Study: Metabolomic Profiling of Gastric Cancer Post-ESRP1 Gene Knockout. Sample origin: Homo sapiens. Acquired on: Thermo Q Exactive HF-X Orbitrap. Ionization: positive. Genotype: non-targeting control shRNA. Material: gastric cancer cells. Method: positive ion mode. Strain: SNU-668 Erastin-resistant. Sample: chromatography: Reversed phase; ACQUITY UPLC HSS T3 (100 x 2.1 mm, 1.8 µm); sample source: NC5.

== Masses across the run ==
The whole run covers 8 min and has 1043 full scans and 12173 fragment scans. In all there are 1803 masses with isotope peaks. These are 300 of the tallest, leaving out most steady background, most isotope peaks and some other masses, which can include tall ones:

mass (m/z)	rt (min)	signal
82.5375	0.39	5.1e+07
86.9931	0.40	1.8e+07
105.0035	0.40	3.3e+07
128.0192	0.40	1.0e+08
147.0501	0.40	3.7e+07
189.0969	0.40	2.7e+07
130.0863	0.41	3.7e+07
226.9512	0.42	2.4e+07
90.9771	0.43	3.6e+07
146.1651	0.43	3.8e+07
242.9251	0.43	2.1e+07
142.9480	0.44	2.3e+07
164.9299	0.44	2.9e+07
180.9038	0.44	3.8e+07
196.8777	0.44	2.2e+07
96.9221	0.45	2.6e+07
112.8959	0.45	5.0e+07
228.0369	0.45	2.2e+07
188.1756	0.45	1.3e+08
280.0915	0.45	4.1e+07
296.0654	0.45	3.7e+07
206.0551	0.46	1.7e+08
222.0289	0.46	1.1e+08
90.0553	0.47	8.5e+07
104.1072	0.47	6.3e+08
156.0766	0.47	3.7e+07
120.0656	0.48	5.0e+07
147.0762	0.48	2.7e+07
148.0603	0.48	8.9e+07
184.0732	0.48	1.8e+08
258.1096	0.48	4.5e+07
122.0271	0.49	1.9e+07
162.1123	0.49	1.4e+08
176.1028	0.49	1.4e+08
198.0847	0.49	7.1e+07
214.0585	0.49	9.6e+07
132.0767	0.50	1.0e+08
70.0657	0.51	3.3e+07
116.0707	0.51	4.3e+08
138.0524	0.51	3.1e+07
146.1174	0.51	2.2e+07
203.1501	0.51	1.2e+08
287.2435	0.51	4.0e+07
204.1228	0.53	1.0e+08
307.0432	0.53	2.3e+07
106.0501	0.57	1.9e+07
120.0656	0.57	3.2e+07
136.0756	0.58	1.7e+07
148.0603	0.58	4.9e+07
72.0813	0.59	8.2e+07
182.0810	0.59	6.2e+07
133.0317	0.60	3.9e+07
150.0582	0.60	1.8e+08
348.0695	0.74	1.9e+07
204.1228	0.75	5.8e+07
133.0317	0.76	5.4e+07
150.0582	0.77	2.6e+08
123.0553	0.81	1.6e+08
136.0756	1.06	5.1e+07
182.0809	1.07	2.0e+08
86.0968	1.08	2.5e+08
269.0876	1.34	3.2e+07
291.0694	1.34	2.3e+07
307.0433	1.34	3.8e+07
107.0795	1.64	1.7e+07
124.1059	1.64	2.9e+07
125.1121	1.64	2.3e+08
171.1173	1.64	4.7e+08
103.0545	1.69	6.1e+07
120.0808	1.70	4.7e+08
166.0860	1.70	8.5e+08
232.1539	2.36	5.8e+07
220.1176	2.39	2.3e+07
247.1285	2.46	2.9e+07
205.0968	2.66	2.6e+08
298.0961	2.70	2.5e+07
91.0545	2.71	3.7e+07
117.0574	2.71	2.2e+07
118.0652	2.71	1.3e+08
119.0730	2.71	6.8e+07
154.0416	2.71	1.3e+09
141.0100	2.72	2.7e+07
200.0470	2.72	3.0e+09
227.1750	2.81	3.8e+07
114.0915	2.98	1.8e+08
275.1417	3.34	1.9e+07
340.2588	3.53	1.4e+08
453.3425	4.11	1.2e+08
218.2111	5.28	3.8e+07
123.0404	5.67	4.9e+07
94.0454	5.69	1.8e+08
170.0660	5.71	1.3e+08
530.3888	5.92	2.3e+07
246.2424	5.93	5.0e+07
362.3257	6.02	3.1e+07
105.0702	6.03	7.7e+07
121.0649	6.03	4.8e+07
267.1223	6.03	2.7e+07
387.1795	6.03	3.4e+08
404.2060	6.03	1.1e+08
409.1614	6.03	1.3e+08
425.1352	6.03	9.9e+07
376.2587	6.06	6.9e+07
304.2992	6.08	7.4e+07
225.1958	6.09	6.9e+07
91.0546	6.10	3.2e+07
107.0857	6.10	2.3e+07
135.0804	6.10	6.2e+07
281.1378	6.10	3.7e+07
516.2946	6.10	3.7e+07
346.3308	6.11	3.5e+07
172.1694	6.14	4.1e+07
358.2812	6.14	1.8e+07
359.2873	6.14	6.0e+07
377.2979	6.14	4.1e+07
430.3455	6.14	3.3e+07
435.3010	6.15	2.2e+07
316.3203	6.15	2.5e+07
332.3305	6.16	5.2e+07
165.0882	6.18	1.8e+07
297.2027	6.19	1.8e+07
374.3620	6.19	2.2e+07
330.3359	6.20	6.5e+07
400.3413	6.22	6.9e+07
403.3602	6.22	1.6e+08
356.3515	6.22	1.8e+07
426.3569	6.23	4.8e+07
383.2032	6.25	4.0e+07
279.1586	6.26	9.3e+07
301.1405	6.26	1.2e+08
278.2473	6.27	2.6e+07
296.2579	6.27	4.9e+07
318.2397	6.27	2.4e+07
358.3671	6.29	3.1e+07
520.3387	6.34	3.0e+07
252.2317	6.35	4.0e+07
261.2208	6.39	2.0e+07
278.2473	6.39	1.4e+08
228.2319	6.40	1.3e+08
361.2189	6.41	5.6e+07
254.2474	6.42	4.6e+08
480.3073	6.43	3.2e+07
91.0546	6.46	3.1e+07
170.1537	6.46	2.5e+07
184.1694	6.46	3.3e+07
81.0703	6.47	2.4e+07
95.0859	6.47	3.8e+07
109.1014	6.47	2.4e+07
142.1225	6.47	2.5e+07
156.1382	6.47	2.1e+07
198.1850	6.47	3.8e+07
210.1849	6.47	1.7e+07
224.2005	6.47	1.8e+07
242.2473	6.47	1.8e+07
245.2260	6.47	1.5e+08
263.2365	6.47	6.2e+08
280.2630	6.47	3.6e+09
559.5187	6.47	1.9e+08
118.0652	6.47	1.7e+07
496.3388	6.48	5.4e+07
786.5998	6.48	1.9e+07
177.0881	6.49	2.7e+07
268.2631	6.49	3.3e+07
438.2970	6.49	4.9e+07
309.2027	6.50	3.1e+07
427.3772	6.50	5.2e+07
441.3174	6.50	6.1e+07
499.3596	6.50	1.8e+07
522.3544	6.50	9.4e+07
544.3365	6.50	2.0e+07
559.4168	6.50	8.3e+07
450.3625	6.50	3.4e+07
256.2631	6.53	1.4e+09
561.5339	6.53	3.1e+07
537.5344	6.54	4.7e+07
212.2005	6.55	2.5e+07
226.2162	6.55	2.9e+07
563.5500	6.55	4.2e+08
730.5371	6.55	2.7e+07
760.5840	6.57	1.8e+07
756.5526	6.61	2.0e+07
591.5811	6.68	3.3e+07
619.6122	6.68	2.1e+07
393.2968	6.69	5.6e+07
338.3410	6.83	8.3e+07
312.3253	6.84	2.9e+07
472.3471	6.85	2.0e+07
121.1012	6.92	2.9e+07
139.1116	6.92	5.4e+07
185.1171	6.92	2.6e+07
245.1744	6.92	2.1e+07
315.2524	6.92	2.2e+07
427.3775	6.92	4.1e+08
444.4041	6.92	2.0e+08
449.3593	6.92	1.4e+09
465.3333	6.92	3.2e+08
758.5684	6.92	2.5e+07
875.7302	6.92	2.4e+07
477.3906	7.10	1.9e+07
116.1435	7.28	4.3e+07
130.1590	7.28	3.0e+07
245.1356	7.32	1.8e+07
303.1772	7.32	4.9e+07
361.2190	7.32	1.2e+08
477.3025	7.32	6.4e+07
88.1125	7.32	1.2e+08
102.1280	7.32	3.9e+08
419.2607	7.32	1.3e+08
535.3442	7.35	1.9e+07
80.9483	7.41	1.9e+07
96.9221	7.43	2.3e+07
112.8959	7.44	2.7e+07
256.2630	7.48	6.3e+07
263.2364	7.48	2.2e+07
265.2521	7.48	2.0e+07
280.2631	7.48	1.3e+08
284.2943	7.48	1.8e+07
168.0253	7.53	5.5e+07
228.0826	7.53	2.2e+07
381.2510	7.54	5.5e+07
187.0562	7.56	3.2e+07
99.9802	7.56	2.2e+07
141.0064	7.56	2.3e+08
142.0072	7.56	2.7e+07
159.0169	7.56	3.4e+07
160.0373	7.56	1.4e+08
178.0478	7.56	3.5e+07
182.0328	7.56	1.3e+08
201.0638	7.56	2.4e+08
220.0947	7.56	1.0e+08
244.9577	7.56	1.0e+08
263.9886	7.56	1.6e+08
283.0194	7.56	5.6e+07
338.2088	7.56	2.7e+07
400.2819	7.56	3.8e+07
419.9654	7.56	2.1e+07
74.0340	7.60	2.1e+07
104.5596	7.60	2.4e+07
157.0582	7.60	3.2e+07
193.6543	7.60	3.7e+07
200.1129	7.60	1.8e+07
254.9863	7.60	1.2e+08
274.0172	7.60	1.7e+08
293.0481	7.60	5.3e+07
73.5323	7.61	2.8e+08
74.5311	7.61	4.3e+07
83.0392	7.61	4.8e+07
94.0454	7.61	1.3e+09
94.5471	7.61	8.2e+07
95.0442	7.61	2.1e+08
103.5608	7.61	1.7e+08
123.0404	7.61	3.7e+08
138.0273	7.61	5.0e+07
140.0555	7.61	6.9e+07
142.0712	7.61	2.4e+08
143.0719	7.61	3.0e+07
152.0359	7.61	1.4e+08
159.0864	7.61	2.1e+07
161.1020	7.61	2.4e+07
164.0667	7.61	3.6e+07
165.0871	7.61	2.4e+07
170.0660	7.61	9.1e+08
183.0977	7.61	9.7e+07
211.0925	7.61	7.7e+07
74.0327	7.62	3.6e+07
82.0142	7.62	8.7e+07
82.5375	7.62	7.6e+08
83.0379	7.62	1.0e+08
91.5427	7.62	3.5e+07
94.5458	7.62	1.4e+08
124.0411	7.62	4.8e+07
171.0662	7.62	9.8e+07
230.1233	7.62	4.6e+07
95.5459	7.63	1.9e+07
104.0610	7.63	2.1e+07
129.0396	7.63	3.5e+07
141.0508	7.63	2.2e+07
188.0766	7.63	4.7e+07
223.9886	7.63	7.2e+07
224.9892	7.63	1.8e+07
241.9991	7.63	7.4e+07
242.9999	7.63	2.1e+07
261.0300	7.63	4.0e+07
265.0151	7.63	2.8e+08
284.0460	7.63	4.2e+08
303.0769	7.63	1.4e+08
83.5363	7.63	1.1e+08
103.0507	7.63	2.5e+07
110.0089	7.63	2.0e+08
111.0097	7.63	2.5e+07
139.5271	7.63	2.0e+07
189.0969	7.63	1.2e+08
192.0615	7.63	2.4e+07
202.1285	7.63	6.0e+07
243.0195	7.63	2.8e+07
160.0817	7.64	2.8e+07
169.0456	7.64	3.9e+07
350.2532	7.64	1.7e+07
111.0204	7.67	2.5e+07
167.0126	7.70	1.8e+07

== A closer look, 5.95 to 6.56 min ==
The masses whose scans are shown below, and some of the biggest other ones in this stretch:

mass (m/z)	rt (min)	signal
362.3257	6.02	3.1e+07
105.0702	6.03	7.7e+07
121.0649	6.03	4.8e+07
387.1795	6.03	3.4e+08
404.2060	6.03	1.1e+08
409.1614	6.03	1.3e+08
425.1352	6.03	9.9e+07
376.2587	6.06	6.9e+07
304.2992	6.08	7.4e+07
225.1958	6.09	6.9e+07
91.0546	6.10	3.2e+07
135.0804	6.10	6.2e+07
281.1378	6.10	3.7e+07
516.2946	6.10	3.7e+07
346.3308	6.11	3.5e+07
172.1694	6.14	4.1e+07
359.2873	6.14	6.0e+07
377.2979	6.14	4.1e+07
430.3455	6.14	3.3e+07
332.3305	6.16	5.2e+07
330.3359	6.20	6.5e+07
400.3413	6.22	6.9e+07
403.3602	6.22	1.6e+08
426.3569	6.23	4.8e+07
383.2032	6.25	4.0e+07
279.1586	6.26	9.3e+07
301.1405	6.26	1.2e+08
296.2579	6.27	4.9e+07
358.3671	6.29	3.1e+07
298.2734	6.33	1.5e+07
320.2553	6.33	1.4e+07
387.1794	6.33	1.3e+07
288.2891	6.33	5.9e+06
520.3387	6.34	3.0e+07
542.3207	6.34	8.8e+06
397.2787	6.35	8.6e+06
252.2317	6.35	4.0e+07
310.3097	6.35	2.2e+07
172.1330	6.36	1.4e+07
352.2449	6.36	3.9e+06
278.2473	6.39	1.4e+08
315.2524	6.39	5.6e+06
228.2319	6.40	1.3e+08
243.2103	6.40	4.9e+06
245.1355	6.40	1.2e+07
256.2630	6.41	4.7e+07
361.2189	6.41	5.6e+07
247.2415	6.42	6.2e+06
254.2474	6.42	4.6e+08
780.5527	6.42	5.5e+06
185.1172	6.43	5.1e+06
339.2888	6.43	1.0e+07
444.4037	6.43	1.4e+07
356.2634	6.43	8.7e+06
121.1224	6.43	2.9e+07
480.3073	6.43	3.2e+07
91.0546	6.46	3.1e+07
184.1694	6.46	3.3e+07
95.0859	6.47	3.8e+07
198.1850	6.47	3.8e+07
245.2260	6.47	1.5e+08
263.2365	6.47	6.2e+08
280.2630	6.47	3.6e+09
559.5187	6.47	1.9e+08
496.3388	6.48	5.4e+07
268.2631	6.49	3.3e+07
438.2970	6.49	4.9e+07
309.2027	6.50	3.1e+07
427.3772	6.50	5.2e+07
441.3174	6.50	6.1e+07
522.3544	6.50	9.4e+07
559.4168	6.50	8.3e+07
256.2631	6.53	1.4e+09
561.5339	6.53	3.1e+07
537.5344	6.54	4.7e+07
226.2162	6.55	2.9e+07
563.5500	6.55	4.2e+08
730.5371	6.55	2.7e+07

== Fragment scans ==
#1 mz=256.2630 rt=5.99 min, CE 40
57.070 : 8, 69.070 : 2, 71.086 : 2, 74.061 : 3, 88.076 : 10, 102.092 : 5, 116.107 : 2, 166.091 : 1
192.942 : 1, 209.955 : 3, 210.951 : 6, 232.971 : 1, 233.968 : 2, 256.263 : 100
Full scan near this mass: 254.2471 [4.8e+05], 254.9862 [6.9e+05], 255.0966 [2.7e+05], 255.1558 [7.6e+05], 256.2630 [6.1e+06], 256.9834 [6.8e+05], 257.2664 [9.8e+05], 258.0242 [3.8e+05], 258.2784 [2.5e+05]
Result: [M+H]+ of C16H33NO; probably Palmitamide, CCCCCCCCCCCCCCCC(N)=O or a near isomer. Class: Fatty Acyls.
Structure candidates for C16H33NO [M+H]+, most likely first: Palmitamide, CCCCCCCCCCCCCCCC(N)=O: 0.47; none of these: 0.53
Peaks: 256.263: C16H34NO+ precursor; 116.107: C6H14NO+; 102.092: C5H12NO+; 88.076: C4H10NO+; 74.061: C3H8NO+; 71.086: C5H11+; 69.070: C5H9+; 57.070: C4H9+

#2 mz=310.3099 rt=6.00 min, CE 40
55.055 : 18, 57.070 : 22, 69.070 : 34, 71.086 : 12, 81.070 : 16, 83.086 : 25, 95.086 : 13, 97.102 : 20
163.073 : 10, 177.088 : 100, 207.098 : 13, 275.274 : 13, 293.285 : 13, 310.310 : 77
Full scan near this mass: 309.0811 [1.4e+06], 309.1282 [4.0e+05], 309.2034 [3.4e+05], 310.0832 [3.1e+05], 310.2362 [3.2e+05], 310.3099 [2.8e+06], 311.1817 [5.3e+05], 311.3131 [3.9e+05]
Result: Ion formula C20H40NO+; adduct and structure open.
Peaks: 310.310: C20H40NO+ precursor; 293.285: C20H37O+; 275.274: C20H35+; 97.102: C7H13+; 95.086: C7H11+; 83.086: C6H11+; 81.070: C6H9+; 71.086: C5H11+; 69.070: C5H9+; 57.070: C4H9+; 55.055: C4H7+

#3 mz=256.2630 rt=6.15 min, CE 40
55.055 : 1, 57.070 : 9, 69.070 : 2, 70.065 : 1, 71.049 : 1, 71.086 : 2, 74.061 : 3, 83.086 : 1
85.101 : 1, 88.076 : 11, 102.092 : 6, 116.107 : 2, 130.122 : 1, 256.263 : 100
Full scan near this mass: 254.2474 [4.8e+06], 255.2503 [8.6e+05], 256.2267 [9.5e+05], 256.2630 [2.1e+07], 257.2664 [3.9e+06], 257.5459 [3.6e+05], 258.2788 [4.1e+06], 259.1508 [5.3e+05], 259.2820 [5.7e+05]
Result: Putatively Palmitamide (C16H33NO, [M+H]+): CCCCCCCCCCCCCCCC(N)=O The spectrum does not place double bonds or branches. Compound class: Fatty Acyls.
Peaks: 256.263: C16H34NO+ precursor; 130.122: C7H16NO+; 116.107: C6H14NO+; 102.092: C5H12NO+; 88.076: C4H10NO+; 85.101: C6H13+; 83.086: C6H11+; 74.061: C3H8NO+; 71.086: C5H11+; 71.049: C4H7O+; 69.070: C5H9+; 57.070: C4H9+; 55.055: C4H7+

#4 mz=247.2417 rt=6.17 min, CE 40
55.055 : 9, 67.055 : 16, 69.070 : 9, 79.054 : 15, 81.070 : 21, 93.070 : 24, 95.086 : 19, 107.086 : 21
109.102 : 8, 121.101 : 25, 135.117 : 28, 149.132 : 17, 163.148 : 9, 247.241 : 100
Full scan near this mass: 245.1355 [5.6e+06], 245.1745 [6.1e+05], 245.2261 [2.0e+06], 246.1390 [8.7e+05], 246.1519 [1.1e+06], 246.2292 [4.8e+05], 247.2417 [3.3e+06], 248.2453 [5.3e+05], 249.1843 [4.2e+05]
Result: Ion formula C18H31+; adduct and structure open.
Peaks: 247.241: C18H31+ precursor; 163.148: C12H19+; 149.132: C11H17+; 135.117: C10H15+; 121.101: C9H13+; 109.102: C8H13+; 107.086: C8H11+; 95.086: C7H11+; 93.070: C7H9+; 81.070: C6H9+; 79.054: C6H7+; 69.070: C5H9+; 67.055: C5H7+; 55.055: C4H7+

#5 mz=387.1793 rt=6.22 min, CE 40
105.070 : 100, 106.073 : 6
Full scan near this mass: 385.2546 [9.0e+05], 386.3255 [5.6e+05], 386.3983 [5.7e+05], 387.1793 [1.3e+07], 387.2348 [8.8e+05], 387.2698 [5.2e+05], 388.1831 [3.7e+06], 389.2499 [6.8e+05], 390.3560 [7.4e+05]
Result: [M+H]+ of C22H26O6; best candidate, uncertain: Cc1ccc(C2OC3COC(c4ccc(C)cc4)OC3C(C(O)CO)O2)cc1.
Structure candidates for C22H26O6 [M+H]+, most likely first: Cc1ccc(C2OC3COC(c4ccc(C)cc4)OC3C(C(O)CO)O2)cc1: 0.59; none of these: 0.41
Peaks: 105.070: C8H9+

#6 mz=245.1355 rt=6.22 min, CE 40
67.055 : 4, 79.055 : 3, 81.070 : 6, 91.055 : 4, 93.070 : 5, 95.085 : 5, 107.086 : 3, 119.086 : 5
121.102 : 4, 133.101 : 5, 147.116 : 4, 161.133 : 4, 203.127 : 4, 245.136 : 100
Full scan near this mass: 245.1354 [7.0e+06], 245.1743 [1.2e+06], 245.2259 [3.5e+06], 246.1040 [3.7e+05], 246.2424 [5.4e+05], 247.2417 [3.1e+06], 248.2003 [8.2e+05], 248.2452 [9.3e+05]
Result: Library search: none. Formula: undetermined. Fragments with one fitting formula: 161.133 C12H17+, 147.116 C11H15+, 121.102 C9H13+, 119.086 C9H11+, 107.086 C8H11+, 95.085 C7H11+, 93.070 C7H9+, 91.055 C7H7+, 81.070 C6H9+. Often a marker: 91.055 (benzyl or tropylium); isomers are possible.

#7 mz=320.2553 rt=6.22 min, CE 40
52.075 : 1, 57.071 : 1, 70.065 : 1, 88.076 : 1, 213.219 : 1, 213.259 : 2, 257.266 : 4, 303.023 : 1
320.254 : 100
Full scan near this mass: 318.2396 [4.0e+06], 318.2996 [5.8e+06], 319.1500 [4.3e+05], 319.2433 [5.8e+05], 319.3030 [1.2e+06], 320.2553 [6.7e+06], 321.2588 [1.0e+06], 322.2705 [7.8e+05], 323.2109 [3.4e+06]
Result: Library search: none. Formula: undetermined. Fragments with one fitting formula: 88.076 C4H10NO+, 70.065 C4H8N+. Often a marker: 70.065 (proline immonium); isomers are possible.

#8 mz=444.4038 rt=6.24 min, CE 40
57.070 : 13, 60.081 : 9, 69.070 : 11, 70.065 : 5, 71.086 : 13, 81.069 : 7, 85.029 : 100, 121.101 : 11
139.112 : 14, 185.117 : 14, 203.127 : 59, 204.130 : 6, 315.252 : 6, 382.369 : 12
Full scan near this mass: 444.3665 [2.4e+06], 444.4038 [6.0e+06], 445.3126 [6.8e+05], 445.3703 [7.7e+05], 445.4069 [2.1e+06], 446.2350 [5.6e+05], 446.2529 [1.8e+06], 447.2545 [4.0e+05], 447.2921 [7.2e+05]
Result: Tentative composition C26H54NO4+. A better scan would help confirm this.
Structure candidates for C26H50O4 [M+NH4]+, most likely first: Dioctyl sebacate, CCCCCCCCOC(=O)CCCCCCCCC(=O)OCCCCCCCC: 0.18; bis(6-methylheptyl) decanedioate, CC(C)CCCCCOC(=O)CCCCCCCCC(=O)OCCCCCC(C)C: 0.03; none of these: 0.79
Peaks: 382.369: C24H48NO2+; 203.127: C10H19O4+; 185.117: C10H17O3+; 139.112: C9H15O+; 121.101: C9H13+; 85.029: C4H5O2+; 81.069: C6H9+; 71.086: C5H11+; 69.070: C5H9+; 57.070: C4H9+

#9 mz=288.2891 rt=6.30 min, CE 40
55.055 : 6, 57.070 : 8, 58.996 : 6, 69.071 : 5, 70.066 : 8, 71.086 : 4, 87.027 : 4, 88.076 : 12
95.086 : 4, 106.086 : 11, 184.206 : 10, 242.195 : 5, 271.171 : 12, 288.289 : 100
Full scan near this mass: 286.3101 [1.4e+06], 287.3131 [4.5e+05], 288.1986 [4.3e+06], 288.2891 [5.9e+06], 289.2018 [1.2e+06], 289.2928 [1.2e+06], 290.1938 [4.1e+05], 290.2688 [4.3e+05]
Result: Ion formula C17H38NO2+; adduct and structure open.
Peaks: 288.289: C17H38NO2+ precursor; 184.206: C12H26N+; 106.086: C4H12NO2+; 95.086: C7H11+; 88.076: C4H10NO+; 71.086: C5H11+; 70.066: C4H8N+; 69.071: C5H9+; 57.070: C4H9+; 55.055: C4H7+

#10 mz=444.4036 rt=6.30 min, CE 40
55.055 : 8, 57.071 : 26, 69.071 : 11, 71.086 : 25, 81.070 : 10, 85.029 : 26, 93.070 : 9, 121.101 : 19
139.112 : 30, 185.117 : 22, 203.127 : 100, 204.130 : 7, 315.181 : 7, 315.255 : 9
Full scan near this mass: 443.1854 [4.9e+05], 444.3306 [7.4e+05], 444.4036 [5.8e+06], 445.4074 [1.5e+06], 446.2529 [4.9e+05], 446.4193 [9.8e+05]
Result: C26H54NO4+; most likely C26H50O4 as [M+NH4]+. No structure assigned. Class: Fatty Acyls.
Structure candidates for C26H50O4 [M+NH4]+, most likely first: bis (2ethylhexyl) sebacate, CCCCC(CC)COC(=O)CCCCCCCCC(=O)OCC(CC)CCCC: 0.08; Dioctyl sebacate, CCCCCCCCOC(=O)CCCCCCCCC(=O)OCCCCCCCC: 0.07; bis(6-methylheptyl) decanedioate, CC(C)CCCCCOC(=O)CCCCCCCCC(=O)OCCCCCC(C)C: 0.04; 10-O-(2-ethylhexyl) 1-O-octyl decanedioate, CCCCCCCCOC(=O)CCCCCCCCC(=O)OCC(CC)CCCC: 0.04; none of these: 0.77
Peaks: 203.127: C10H19O4+; 185.117: C10H17O3+; 139.112: C9H15O+; 121.101: C9H13+; 93.070: C7H9+; 85.029: C4H5O2+; 81.070: C6H9+; 71.086: C5H11+; 69.071: C5H9+; 57.071: C4H9+; 55.055: C4H7+

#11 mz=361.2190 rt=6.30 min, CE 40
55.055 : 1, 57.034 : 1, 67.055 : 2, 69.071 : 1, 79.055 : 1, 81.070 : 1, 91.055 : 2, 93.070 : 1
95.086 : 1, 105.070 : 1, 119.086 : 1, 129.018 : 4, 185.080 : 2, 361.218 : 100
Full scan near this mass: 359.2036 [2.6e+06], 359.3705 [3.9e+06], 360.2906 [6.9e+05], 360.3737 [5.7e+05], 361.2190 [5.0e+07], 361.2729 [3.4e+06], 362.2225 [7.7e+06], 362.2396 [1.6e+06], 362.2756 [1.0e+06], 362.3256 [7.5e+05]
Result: C16H34NaO7+; most likely C16H34O7 as [M+Na]+. No structure assigned. Class: Organooxygen compounds. Another ion of the same compound would help confirm this.
Peaks: 361.218: C16H34NaO7+ precursor; 185.080: C9H13O4+; 129.018: C5H5O4+; 119.086: C9H11+; 105.070: C8H9+; 95.086: C7H11+; 93.070: C7H9+; 91.055: C7H7+; 81.070: C6H9+; 79.055: C6H7+; 69.071: C5H9+; 67.055: C5H7+; 57.034: C3H5O+; 55.055: C4H7+

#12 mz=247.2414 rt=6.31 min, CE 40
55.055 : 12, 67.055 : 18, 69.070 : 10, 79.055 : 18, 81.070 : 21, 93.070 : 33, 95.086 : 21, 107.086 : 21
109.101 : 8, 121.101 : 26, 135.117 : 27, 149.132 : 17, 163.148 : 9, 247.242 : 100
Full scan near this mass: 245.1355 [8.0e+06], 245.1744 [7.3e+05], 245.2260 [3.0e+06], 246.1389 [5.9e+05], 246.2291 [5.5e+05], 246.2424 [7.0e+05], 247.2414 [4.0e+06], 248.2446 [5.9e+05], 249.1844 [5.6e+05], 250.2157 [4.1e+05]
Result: Ion formula C18H31+; adduct and structure open. Possibly formed in the source.
Peaks: 247.242: C18H31+ precursor; 163.148: C12H19+; 149.132: C11H17+; 135.117: C10H15+; 121.101: C9H13+; 109.101: C8H13+; 107.086: C8H11+; 95.086: C7H11+; 93.070: C7H9+; 81.070: C6H9+; 79.055: C6H7+; 69.070: C5H9+; 67.055: C5H7+; 55.055: C4H7+

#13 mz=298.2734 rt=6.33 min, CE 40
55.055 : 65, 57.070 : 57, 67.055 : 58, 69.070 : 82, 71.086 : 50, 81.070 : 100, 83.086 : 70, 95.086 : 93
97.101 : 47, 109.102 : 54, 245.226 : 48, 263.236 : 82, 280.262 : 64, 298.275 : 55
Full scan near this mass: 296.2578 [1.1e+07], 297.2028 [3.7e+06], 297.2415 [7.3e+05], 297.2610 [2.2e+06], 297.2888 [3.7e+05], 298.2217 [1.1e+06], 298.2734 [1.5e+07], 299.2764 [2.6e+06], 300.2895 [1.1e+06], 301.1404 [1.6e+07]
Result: Ion formula C18H36NO2+; adduct and structure open.
Peaks: 298.275: C18H36NO2+ precursor; 263.236: C18H31O+; 109.102: C8H13+; 97.101: C7H13+; 95.086: C7H11+; 83.086: C6H11+; 81.070: C6H9+; 71.086: C5H11+; 69.070: C5H9+; 67.055: C5H7+; 57.070: C4H9+; 55.055: C4H7+

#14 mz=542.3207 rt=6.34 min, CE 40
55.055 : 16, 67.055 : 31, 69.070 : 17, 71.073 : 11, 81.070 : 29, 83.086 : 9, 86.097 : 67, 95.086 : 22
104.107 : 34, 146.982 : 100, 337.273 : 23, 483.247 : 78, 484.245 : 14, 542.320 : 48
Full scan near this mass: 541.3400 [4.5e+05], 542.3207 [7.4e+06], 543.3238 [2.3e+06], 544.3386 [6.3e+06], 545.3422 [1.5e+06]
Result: C26H50NNaO7P+; most likely C26H50NO7P as [M+Na]+. No structure assigned. Class: Glycerophospholipids.
Peaks: 542.320: C26H50NNaO7P+ precursor; 484.245: C22H40NNaO7P+; 483.247: C23H41NaO7P+; 337.273: C21H37O3+; 146.982: C2H5NaO4P+; 104.107: C5H14NO+; 95.086: C7H11+; 86.097: C5H12N+; 83.086: C6H11+; 81.070: C6H9+; 69.070: C5H9+; 67.055: C5H7+; 55.055: C4H7+

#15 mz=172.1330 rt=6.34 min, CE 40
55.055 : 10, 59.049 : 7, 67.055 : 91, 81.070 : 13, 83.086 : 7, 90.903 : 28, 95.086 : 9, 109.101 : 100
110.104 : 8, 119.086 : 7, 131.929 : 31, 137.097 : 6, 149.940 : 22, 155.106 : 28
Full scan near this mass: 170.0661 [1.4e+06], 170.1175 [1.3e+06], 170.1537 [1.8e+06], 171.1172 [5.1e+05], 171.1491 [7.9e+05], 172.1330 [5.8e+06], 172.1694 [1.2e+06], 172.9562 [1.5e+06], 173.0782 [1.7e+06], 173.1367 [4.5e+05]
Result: C9H18NO2+; most likely C9H14O2 as [M+NH4]+. No structure assigned.
Peaks: 155.106: C9H15O2+; 137.097: C9H13O+; 119.086: C9H11+; 109.101: C8H13+; 95.086: C7H11+; 83.086: C6H11+; 81.070: C6H9+; 67.055: C5H7+; 59.049: C3H7O+; 55.055: C4H7+

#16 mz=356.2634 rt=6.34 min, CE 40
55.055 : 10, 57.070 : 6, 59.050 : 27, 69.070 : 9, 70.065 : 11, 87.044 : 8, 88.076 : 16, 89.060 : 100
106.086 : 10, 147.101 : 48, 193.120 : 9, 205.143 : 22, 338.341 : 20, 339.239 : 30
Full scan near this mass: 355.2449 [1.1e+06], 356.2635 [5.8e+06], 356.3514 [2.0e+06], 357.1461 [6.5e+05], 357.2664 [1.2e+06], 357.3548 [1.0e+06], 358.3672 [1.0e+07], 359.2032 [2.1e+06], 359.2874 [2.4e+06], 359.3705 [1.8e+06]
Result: C16H38NO7+; most likely C16H34O7 as [M+NH4]+. No structure assigned. Class: Organooxygen compounds.
Peaks: 147.101: C7H15O3+; 89.060: C4H9O2+; 87.044: C4H7O2+; 69.070: C5H9+; 59.050: C3H7O+; 57.070: C4H9+; 55.055: C4H7+

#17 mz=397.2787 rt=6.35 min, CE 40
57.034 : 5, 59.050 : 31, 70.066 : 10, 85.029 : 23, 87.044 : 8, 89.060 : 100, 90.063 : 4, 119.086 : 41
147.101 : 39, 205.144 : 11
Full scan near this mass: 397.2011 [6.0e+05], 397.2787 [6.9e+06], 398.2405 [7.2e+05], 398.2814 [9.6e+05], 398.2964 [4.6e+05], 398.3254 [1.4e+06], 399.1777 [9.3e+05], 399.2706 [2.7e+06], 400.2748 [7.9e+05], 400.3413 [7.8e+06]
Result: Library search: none. Formula: undetermined. Fragments with one fitting formula: 147.101 C7H15O3+, 119.086 C9H11+, 89.060 C4H9O2+, 87.044 C4H7O2+, 85.029 C4H5O2+, 70.066 C4H8N+, 59.050 C3H7O+. Often a marker: 89.060 (polyethylene glycol unit); isomers are possible.

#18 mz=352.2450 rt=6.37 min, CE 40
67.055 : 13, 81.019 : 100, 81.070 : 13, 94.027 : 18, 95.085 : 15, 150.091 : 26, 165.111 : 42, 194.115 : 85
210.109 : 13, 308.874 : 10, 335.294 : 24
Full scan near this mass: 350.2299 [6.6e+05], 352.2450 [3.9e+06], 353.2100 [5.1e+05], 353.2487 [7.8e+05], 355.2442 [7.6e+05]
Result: C18H35NNaO4+; most likely C18H35NO4 as [M+Na]+. No structure assigned.
Structure candidates for C18H35NO4 [M+Na]+, most likely first: CCCCCCCCC1OOC(CCCCCCCC(N)=O)O1 (in silico): 0.19; none of these: 0.81
Peaks: 194.115: C9H17NNaO2+; 165.111: C7H17O4+; 150.091: C9H12NO+; 95.085: C7H11+; 94.027: C3H5NNaO+; 81.070: C6H9+; 67.055: C5H7+

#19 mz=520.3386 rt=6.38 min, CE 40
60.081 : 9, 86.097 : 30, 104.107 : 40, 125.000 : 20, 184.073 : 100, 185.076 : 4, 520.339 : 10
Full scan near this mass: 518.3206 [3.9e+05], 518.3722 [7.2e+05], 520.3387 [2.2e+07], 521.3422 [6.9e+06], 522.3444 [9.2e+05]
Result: Elutes with scan 14, and the two masses fit one molecule, C26H50NO7P, as [M+Na]+ there and [M+H]+ here. Lipid: LPC 18:2 (C26H50NO7P, [M+H]+).
Peaks: 520.339: C26H51NO7P+ precursor; 184.073: C5H15NO4P+; 125.000: C2H6O4P+; 104.107: C5H14NO+; 86.097: C5H12N+; 60.081: C3H10N+

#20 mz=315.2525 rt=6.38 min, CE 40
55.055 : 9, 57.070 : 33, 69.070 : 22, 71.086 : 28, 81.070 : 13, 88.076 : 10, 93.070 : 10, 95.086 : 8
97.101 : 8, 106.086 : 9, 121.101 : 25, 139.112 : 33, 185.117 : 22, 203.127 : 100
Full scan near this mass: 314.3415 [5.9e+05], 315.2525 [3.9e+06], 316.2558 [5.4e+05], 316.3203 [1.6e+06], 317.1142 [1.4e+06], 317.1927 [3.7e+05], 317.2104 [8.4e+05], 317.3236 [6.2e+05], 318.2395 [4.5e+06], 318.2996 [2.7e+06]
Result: C18H35O4+; most likely C18H34O4 as [M+H]+. No structure assigned. Class: Fatty Acyls.
Structure candidates for C18H34O4 [M+H]+, most likely first: 10-(2-ethylhexoxy)-10-oxodecanoic acid, CCCCC(CC)COC(=O)CCCCCCCCC(=O)O: 0.13; Dibutyl sebacate, CCCCOC(=O)CCCCCCCCC(=O)OCCCC: 0.10; 10-octoxy-10-oxodecanoic acid, CCCCCCCCOC(=O)CCCCCCCCC(=O)O: 0.05; none of these: 0.72
Peaks: 203.127: C10H19O4+; 185.117: C10H17O3+; 139.112: C9H15O+; 121.101: C9H13+; 97.101: C7H13+; 95.086: C7H11+; 93.070: C7H9+; 81.070: C6H9+; 71.086: C5H11+; 69.070: C5H9+; 57.070: C4H9+; 55.055: C4H7+

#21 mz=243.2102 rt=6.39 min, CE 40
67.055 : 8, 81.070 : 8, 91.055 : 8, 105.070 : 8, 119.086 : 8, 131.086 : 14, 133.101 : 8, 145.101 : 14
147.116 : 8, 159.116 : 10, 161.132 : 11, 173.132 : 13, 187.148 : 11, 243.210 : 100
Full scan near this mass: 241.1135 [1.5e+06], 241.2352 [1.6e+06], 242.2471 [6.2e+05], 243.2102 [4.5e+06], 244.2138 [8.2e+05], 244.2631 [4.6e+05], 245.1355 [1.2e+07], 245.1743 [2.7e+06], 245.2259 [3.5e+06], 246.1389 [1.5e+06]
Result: Ion formula C18H27+; adduct and structure open.
Peaks: 243.210: C18H27+ precursor; 187.148: C14H19+; 173.132: C13H17+; 161.132: C12H17+; 159.116: C12H15+; 147.116: C11H15+; 145.101: C11H13+; 133.101: C10H13+; 131.086: C10H11+; 119.086: C9H11+; 105.070: C8H9+; 91.055: C7H7+; 81.070: C6H9+; 67.055: C5H7+

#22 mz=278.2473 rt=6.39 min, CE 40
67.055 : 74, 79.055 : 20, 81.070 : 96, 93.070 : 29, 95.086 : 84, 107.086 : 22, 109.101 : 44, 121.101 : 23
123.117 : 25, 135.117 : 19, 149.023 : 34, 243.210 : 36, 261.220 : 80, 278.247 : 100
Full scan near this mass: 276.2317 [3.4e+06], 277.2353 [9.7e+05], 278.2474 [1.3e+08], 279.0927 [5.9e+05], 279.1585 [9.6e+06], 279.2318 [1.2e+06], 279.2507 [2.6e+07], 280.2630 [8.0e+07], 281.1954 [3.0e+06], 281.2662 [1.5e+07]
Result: Ion formula C18H32NO+; adduct and structure open. Class: Fatty Acyls.
Peaks: 278.247: C18H32NO+ precursor; 243.210: C18H27+; 135.117: C10H15+; 123.117: C9H15+; 121.101: C9H13+; 109.101: C8H13+; 107.086: C8H11+; 95.086: C7H11+; 93.070: C7H9+; 81.070: C6H9+; 79.055: C6H7+; 67.055: C5H7+

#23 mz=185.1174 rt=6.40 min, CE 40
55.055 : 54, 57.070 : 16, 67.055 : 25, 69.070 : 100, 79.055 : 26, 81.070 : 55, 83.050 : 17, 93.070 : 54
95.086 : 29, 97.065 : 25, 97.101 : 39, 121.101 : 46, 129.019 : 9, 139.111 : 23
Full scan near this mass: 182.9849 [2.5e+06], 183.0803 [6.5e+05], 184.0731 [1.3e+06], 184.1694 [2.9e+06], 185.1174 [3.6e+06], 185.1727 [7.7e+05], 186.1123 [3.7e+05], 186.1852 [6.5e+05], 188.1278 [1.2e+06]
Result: Appears at about the same time as scan 10, whose fragments include this mass, so it may be a piece broken off in the ion source. Going by this scan only: Ion formula C10H17O3+; adduct and structure open. Possibly formed in the source.
Peaks: 121.101: C9H13+; 97.101: C7H13+; 97.065: C6H9O+; 95.086: C7H11+; 93.070: C7H9+; 83.050: C5H7O+; 81.070: C6H9+; 79.055: C6H7+; 69.070: C5H9+; 67.055: C5H7+; 57.070: C4H9+; 55.055: C4H7+

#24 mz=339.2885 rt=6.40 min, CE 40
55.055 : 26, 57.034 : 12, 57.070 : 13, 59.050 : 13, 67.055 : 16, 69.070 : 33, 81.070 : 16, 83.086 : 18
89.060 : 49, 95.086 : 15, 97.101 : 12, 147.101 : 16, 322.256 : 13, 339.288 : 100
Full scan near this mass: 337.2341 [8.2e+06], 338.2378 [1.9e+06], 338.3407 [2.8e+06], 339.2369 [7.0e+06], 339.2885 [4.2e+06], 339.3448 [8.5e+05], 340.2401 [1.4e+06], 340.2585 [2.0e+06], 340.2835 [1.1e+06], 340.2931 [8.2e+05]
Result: Ion formula C21H39O3+; adduct and structure open.
Peaks: 339.288: C21H39O3+ precursor; 147.101: C7H15O3+; 97.101: C7H13+; 95.086: C7H11+; 83.086: C6H11+; 81.070: C6H9+; 69.070: C5H9+; 67.055: C5H7+; 59.050: C3H7O+; 57.070: C4H9+; 57.034: C3H5O+; 55.055: C4H7+

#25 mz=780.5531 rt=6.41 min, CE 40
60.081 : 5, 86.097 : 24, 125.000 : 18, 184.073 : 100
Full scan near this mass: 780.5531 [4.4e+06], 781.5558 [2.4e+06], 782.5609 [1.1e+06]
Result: Lipid: PC 36:5 (C44H78NO8P, [M+H]+).
Peaks: 184.073: C5H15NO4P+; 125.000: C2H6O4P+; 86.097: C5H12N+; 60.081: C3H10N+

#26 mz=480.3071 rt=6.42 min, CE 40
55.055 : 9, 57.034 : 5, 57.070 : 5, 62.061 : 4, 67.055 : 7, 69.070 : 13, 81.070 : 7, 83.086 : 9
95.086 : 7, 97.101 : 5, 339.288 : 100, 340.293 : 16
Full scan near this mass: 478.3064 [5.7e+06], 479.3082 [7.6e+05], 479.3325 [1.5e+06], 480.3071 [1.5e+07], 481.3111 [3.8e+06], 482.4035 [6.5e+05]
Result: Fragments are those of a lysophosphatidylethanolamine. Mass fits LPE 18:1, C23H46NO7P, as [M+H]+.
Peaks: 97.101: C7H13+; 95.086: C7H11+; 83.086: C6H11+; 81.070: C6H9+; 69.070: C5H9+; 67.055: C5H7+; 62.061: C2H8NO+; 57.070: C4H9+; 57.034: C3H5O+; 55.055: C4H7+

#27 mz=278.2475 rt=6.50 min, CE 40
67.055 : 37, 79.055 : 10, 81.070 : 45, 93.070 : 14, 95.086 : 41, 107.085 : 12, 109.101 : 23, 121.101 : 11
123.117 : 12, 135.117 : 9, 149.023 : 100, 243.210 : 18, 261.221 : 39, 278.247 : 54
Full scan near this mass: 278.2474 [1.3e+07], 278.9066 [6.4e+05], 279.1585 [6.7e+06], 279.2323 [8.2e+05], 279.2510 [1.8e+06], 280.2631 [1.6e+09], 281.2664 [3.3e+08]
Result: Tentative composition C18H32NO+.
Peaks: 278.247: C18H32NO+ precursor; 261.221: C18H29O+; 135.117: C10H15+; 123.117: C9H15+; 121.101: C9H13+; 109.101: C8H13+; 107.085: C8H11+; 95.086: C7H11+; 93.070: C7H9+; 81.070: C6H9+; 79.055: C6H7+; 67.055: C5H7+

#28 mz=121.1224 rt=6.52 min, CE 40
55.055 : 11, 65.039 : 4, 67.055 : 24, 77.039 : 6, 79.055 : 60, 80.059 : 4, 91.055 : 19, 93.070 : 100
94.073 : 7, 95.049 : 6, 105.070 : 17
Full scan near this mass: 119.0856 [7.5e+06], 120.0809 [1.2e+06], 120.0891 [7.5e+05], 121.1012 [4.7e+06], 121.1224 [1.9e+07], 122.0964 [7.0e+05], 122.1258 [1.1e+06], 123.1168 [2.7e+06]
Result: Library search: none. Formula: undetermined.

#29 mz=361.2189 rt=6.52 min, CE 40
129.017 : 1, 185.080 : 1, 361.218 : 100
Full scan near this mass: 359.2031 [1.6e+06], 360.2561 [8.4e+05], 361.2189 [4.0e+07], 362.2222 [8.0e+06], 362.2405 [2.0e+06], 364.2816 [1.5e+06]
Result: Ion formula C16H34NaO7+; adduct and structure open. Another ion of the same compound would help confirm this.

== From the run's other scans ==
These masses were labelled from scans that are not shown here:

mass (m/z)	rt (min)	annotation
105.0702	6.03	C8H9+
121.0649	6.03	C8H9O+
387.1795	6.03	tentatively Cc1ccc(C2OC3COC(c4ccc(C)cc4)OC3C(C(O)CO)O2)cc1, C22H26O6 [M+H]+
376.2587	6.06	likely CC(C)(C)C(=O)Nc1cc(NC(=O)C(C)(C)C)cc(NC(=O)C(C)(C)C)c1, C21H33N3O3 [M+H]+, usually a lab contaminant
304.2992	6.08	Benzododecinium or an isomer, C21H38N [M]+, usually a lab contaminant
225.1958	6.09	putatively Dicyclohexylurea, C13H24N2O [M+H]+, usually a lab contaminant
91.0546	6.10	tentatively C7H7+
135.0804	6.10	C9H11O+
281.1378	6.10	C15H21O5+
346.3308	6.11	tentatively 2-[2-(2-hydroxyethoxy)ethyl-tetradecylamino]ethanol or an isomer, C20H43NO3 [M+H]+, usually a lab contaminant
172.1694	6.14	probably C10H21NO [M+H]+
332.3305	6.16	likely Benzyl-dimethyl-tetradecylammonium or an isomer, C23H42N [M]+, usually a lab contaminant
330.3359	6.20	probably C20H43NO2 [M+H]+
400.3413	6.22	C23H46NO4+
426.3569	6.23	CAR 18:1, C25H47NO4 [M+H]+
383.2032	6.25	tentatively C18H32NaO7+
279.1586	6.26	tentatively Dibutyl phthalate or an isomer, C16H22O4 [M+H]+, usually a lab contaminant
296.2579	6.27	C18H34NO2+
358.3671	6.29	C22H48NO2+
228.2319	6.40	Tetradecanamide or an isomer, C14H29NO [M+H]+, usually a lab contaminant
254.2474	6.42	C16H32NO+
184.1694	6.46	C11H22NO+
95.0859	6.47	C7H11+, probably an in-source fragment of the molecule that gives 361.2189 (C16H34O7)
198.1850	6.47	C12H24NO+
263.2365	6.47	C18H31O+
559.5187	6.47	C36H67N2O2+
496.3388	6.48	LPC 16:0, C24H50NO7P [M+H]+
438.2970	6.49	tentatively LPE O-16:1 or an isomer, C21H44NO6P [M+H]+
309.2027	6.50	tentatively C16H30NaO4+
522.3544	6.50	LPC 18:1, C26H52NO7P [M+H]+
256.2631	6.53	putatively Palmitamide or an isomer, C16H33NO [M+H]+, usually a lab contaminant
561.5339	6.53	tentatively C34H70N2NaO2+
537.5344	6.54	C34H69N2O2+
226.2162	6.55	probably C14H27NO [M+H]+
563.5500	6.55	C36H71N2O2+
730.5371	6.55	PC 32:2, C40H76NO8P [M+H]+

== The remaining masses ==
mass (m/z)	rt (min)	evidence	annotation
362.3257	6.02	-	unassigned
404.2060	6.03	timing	probably [M+NH4]+ of the molecule that gives 387.1795 (C22H26O6)
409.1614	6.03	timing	probably [M+Na]+ of the molecule that gives 387.1795 (C22H26O6)
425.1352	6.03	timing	probably [M+K]+ of the molecule that gives 387.1795 (C22H26O6)
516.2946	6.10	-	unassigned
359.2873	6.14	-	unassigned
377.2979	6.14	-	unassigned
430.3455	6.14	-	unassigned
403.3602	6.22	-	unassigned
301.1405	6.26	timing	probably [M+Na]+ of the molecule that gives 279.1586 (tentatively Dibutyl phthalate or an isomer), usually a lab contaminant
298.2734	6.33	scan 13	C18H36NO2+
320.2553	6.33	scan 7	unassigned
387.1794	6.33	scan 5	tentatively Cc1ccc(C2OC3COC(c4ccc(C)cc4)OC3C(C(O)CO)O2)cc1, C22H26O6 [M+H]+
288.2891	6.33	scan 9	C17H38NO2+
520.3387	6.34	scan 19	LPC 18:2, C26H50NO7P [M+H]+
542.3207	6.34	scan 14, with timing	probably [M+Na]+ of the molecule that gives 520.3387 (LPC 18:2)
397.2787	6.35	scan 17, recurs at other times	unassigned (perhaps background, or a peak's tail)
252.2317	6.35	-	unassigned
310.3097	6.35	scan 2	C20H40NO+
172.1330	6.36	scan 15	probably C9H14O2 [M+NH4]+
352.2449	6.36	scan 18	probably C18H35NO4 [M+Na]+
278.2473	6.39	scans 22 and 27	C18H32NO+
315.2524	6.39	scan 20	probably C18H34O4 [M+H]+
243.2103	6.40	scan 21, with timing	C18H27+, probably an in-source fragment of the molecule that gives 278.2473 (C18H32NO+)
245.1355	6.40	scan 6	unassigned
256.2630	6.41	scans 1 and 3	likely Palmitamide or an isomer, C16H33NO [M+H]+, usually a lab contaminant
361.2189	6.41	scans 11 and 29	probably C16H34O7 [M+Na]+
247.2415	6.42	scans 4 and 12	C18H31+
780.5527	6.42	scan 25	PC 36:5, C44H78NO8P [M+H]+
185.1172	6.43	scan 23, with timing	C10H17O3+, probably an in-source fragment of the molecule that gives 444.4037 (C26H50O4)
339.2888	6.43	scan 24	C21H39O3+
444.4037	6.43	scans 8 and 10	probably C26H50O4 [M+NH4]+
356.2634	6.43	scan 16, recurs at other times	probably C16H34O7 [M+NH4]+ (perhaps background, or a peak's tail)
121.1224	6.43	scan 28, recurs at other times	unassigned (perhaps background, or a peak's tail)
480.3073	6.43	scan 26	LPE 18:1, C23H46NO7P [M+H]+
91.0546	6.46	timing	probably an in-source fragment of the molecule that gives 361.2189 (C16H34O7)
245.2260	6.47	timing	probably [M+H-H2O]+ of the molecule that gives 263.2365 (C18H30O)
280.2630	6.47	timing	probably [M+NH4]+ of the molecule that gives 263.2365 (C18H30O)
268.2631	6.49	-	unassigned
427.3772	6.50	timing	probably [M+H]+ of the molecule that gives 444.4037 (C26H50O4)
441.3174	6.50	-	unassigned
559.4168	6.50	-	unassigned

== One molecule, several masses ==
- At 6.03 min, 4 masses probably come from one molecule, tentatively Cc1ccc(C2OC3COC(c4ccc(C)cc4)OC3C(C(O)CO)O2)cc1 (C22H26O6): 387.1795 [M+H]+, 409.1614 [M+Na]+, 404.2060 [M+NH4]+ and 425.1352 [M+K]+.
- At 6.26 min, 2 masses probably come from one molecule, tentatively Dibutyl phthalate or an isomer (C16H22O4), usually a lab contaminant: 279.1586 [M+H]+ and 301.1405 [M+Na]+.
- At 6.34 min, 2 masses probably come from one molecule, LPC 18:2 (C26H50NO7P): 520.3387 [M+H]+ and 542.3207 [M+Na]+.
- At 6.41 min, 3 masses probably come from one molecule, C16H34O7: 361.2189 [M+Na]+, 91.0546 fragment and 95.0859 fragment.
- At 6.43 min, 3 masses probably come from one molecule, C26H50O4: 444.4037 [M+NH4]+, 427.3772 [M+H]+ and 185.1172 fragment.
- At 6.47 min, 3 masses probably come from one molecule, C18H30O: 263.2365 [M+H]+, 280.2630 [M+NH4]+ and 245.2260 [M+H-H2O]+.